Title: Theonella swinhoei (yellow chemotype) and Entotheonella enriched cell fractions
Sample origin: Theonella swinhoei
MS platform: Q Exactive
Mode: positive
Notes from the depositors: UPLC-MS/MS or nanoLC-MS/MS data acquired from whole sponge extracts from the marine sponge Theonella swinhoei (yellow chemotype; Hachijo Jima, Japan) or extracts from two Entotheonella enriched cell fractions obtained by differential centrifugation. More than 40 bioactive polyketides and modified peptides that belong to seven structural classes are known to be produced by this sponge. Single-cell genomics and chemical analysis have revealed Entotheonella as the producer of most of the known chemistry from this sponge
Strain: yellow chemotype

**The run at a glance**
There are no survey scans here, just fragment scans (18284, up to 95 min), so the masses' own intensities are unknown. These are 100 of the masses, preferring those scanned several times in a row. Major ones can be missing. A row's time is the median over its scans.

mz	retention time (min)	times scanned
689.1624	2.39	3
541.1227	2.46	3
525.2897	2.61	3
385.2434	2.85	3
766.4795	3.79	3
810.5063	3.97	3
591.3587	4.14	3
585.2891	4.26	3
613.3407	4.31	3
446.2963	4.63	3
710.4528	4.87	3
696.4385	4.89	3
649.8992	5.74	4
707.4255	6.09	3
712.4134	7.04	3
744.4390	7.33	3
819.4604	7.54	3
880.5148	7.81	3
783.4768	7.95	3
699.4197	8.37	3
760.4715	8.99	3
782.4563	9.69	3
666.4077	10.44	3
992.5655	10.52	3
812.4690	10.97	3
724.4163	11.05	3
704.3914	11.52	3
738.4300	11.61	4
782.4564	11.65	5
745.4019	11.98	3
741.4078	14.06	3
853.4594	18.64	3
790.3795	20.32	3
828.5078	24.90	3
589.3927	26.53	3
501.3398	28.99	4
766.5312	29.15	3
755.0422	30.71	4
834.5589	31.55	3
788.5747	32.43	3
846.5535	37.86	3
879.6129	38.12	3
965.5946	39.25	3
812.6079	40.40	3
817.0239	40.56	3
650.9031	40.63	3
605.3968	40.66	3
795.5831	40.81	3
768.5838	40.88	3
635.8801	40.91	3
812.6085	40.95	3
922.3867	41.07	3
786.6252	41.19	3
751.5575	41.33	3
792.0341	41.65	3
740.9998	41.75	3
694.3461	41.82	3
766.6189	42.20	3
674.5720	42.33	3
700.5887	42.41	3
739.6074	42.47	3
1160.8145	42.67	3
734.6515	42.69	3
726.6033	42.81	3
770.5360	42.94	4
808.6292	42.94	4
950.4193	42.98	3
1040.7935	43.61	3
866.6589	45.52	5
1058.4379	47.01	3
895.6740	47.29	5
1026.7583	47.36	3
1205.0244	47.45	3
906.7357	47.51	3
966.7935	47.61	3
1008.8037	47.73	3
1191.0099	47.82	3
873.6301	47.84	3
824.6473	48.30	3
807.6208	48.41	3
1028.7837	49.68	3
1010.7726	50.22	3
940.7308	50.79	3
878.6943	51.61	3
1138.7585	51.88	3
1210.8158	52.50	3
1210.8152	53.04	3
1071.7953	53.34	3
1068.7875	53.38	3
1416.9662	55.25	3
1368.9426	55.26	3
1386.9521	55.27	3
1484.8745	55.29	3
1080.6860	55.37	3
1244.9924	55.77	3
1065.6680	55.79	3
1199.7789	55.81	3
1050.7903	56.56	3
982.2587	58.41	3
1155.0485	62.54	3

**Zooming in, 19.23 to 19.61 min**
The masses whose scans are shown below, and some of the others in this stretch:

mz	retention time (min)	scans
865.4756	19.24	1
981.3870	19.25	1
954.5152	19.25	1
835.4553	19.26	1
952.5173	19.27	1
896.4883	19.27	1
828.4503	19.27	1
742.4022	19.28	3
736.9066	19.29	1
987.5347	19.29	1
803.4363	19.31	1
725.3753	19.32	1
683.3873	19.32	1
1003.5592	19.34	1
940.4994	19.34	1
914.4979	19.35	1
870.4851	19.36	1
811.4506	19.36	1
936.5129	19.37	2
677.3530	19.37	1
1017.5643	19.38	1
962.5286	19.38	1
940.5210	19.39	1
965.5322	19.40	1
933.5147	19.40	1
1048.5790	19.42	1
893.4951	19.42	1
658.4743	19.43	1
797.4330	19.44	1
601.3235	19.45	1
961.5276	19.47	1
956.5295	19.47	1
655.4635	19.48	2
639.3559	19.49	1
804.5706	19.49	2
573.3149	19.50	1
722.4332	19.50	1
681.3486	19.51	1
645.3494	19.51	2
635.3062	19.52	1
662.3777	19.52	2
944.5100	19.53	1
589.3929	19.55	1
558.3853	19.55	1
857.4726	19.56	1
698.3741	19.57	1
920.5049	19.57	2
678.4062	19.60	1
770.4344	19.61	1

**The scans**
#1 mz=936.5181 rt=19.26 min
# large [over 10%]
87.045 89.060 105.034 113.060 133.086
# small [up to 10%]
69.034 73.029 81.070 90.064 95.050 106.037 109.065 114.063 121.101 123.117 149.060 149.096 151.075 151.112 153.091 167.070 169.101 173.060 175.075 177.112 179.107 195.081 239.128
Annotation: Small ions: 89.060 C4H9O2+, 87.045 C4H7O2+, 73.029 C3H5O2+.

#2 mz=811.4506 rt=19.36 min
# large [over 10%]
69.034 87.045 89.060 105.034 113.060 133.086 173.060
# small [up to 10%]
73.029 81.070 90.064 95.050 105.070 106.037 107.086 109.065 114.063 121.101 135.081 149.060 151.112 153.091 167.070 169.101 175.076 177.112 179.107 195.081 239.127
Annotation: Small ions: 89.060 C4H9O2+, 87.045 C4H7O2+, 73.029 C3H5O2+.

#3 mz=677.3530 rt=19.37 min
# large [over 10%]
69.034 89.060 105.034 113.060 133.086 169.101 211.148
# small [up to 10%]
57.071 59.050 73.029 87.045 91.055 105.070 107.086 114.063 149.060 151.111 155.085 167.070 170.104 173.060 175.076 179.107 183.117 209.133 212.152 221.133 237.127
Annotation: Formula candidates: C36H53O12+, score 0.25. Small ions: 89.060 C4H9O2+, 87.045 C4H7O2+, 73.029 C3H5O2+.

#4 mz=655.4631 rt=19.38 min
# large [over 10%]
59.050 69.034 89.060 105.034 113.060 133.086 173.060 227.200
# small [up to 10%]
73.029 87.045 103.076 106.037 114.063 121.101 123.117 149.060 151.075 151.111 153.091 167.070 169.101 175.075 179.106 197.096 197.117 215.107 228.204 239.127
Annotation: Tentative composition C33H67O12+. This ion alone may not settle the call.
Assigned peaks:
227.200 C14H27O2+
175.075 C11H11O2+
169.101 C13H13+
113.060 C6H9O2+
105.034 C7H5O+
103.076 C5H11O2+
89.060 C4H9O2+
87.045 C4H7O2+
73.029 C3H5O2+
69.034 C4H5O+
59.050 C3H7O+

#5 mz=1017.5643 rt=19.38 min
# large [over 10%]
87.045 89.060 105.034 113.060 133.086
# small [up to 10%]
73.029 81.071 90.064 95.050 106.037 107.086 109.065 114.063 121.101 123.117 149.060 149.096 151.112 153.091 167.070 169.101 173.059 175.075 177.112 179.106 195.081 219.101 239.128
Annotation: Small ions: 89.060 C4H9O2+, 87.045 C4H7O2+, 73.029 C3H5O2+.

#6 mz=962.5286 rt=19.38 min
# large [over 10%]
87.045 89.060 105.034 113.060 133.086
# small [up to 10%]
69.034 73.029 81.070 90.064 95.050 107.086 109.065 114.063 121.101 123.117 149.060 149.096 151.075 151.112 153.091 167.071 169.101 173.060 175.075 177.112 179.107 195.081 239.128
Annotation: Small ions: 89.060 C4H9O2+, 87.045 C4H7O2+, 73.029 C3H5O2+.

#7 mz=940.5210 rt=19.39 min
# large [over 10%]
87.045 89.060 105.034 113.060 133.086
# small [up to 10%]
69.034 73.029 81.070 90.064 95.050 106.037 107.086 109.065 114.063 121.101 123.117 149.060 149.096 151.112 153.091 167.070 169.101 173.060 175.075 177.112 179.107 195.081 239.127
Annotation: Tentative composition C48H78NO17+.
Assigned peaks:
175.075 C11H11O2+
167.070 C9H11O3+
113.060 C6H9O2+
105.034 C7H5O+
89.060 C4H9O2+
87.045 C4H7O2+
73.029 C3H5O2+
69.034 C4H5O+

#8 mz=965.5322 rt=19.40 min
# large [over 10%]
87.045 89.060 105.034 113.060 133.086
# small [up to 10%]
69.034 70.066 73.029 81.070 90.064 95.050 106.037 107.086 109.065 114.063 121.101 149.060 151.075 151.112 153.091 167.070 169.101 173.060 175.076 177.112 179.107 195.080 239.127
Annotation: Small ions: 89.060 C4H9O2+, 87.045 C4H7O2+, 73.029 C3H5O2+.

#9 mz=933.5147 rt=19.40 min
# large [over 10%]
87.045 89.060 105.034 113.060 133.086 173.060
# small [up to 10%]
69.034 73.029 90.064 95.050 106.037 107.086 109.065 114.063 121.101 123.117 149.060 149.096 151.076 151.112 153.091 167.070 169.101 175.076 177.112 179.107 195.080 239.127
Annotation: Small ions: 89.060 C4H9O2+, 87.045 C4H7O2+, 73.029 C3H5O2+.

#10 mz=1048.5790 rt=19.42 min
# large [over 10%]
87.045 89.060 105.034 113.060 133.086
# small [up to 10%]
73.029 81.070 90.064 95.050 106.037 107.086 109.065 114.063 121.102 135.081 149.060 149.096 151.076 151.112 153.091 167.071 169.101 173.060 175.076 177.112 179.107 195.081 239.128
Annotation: Small ions: 89.060 C4H9O2+, 87.045 C4H7O2+, 73.029 C3H5O2+.

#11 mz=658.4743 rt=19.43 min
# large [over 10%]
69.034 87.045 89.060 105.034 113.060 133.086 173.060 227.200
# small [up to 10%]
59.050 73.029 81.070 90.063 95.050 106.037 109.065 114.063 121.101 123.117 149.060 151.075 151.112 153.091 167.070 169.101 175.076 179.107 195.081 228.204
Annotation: Tentative composition C32H68NO12+.
Possible structures for C32H64O12 [M+NH4]+ (probability):
CCCCCCCCCCCC(=O)OCCOCCOCCOCCOCCOCCOCCOCCOCCOCCO (0.29)
not listed (0.71)
Assigned peaks:
227.200 C14H27O2+
175.076 C11H11O2+
169.101 C13H13+
167.070 C9H11O3+
113.060 C6H9O2+
105.034 C7H5O+
89.060 C4H9O2+
87.045 C4H7O2+
73.029 C3H5O2+
69.034 C4H5O+
59.050 C3H7O+

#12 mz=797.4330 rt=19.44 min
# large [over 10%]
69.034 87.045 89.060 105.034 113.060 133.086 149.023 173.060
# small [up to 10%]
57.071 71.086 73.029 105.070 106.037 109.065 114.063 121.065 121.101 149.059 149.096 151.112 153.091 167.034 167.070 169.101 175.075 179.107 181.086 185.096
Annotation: Tentative composition C41H65O15+.
Possible structures for C41H64O15 [M+H]+ (probability):
Diginatin, CC1OC(OC2C(O)CC(OC3C(O)CC(OC4CCC5(C)C(CCC6C5CC(O)C5(C)C(C7=CC(=O)OC7)C(O)CC65O)C4)OC3C)OC2C)CC(O)C1O (0.26)
not listed (0.74)
Assigned peaks:
175.075 C11H11O2+
167.070 C9H11O3+
167.034 C8H7O4+
149.096 C10H13O+
121.065 C8H9O+
113.060 C6H9O2+
105.070 C8H9+
105.034 C7H5O+
89.060 C4H9O2+
87.045 C4H7O2+
73.029 C3H5O2+
71.086 C5H11+
69.034 C4H5O+

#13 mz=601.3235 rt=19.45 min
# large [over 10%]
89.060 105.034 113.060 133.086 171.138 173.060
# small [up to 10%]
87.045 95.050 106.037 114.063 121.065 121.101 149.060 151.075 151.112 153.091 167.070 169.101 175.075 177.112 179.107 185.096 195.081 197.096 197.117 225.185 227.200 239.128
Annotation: Formula candidates: C30H49O12+, score 0.10. Small ions: 89.060 C4H9O2+, 87.045 C4H7O2+.

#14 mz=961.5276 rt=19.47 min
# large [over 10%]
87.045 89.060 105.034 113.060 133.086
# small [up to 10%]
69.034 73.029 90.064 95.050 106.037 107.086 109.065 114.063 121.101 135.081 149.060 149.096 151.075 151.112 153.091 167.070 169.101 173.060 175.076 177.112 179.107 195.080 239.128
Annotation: Small ions: 89.060 C4H9O2+, 87.045 C4H7O2+, 73.029 C3H5O2+.

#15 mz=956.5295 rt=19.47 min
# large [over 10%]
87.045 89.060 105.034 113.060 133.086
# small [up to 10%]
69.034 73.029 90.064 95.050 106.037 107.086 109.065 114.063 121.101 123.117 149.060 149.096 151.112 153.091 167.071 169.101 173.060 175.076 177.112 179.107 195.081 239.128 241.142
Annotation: Small ions: 89.060 C4H9O2+, 87.045 C4H7O2+, 73.029 C3H5O2+.

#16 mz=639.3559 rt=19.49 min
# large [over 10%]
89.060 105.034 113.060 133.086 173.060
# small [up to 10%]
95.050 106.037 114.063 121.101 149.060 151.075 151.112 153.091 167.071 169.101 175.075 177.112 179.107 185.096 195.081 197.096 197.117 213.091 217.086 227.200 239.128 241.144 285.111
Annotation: Formula candidates: C30H55O14+, score 0.21; C37H51O9+, score 0.12. Small ions: 89.060 C4H9O2+.

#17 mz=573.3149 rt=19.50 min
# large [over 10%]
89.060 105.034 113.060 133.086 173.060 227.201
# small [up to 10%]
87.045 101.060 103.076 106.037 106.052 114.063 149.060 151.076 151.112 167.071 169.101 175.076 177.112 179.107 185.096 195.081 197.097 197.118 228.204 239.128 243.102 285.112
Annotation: Small ions: 89.060 C4H9O2+, 87.045 C4H7O2+.

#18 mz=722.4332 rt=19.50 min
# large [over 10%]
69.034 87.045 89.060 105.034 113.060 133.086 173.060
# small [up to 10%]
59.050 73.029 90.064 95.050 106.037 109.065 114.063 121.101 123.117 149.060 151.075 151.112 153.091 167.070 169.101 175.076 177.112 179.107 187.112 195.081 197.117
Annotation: Formula candidates: C35H64NO14+, score 0.21. Small ions: 89.060 C4H9O2+, 87.045 C4H7O2+, 73.029 C3H5O2+.

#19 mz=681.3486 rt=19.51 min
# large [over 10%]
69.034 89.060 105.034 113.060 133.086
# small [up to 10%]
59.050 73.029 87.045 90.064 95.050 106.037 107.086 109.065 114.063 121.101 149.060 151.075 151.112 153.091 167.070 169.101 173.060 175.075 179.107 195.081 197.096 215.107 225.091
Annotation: Formula candidates: C35H53O13+, score 0.28. Small ions: 89.060 C4H9O2+, 87.045 C4H7O2+, 73.029 C3H5O2+.

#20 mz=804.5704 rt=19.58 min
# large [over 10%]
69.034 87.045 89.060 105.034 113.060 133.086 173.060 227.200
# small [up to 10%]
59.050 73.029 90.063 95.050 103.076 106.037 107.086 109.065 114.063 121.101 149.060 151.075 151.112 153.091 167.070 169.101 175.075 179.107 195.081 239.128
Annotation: Tentative composition C39H82NO15+.
Possible structures for C39H78O15 [M+NH4]+ (probability):
CCCCCCCCCCCC(=O)OCCOCCOCCOCCOCCOCCOCCOCCOCCOCCOCCOCCOCCOC (0.27)
not listed (0.73)
Assigned peaks:
227.200 C14H27O2+
175.075 C11H11O2+
113.060 C6H9O2+
105.034 C7H5O+
89.060 C4H9O2+
87.045 C4H7O2+
73.029 C3H5O2+
69.034 C4H5O+
59.050 C3H7O+

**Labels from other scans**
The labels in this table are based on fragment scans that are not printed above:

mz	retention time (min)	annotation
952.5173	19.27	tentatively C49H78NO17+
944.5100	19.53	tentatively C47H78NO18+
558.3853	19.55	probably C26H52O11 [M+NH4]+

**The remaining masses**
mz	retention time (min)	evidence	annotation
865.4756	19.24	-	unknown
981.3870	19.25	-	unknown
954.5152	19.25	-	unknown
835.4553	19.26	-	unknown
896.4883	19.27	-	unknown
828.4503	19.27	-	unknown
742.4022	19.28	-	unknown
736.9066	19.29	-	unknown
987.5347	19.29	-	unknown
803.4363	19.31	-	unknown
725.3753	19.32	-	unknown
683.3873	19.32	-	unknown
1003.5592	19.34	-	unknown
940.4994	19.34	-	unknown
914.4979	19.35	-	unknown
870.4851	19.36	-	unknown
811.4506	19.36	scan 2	unknown
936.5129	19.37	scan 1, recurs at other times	unknown (perhaps background, or a peak's tail)
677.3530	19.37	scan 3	unknown
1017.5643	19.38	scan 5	unknown
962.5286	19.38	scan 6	unknown
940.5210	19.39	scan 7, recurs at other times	tentatively C48H78NO17+ (perhaps background, or a peak's tail)
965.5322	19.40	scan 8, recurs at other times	unknown (perhaps background, or a peak's tail)
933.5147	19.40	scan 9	unknown
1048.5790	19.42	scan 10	unknown
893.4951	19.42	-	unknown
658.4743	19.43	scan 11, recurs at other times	tentatively C32H68NO12+ (perhaps background, or a peak's tail)
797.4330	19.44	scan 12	tentatively C41H65O15+
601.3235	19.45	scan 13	unknown
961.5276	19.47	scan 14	unknown
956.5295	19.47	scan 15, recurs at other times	unknown (perhaps background, or a peak's tail)
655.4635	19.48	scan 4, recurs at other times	tentatively C33H67O12+ (perhaps background, or a peak's tail)
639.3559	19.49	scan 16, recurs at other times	unknown (perhaps background, or a peak's tail)
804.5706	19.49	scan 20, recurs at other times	tentatively C39H82NO15+ (perhaps background, or a peak's tail)
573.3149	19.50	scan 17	unknown
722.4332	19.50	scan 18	unknown
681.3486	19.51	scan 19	unknown
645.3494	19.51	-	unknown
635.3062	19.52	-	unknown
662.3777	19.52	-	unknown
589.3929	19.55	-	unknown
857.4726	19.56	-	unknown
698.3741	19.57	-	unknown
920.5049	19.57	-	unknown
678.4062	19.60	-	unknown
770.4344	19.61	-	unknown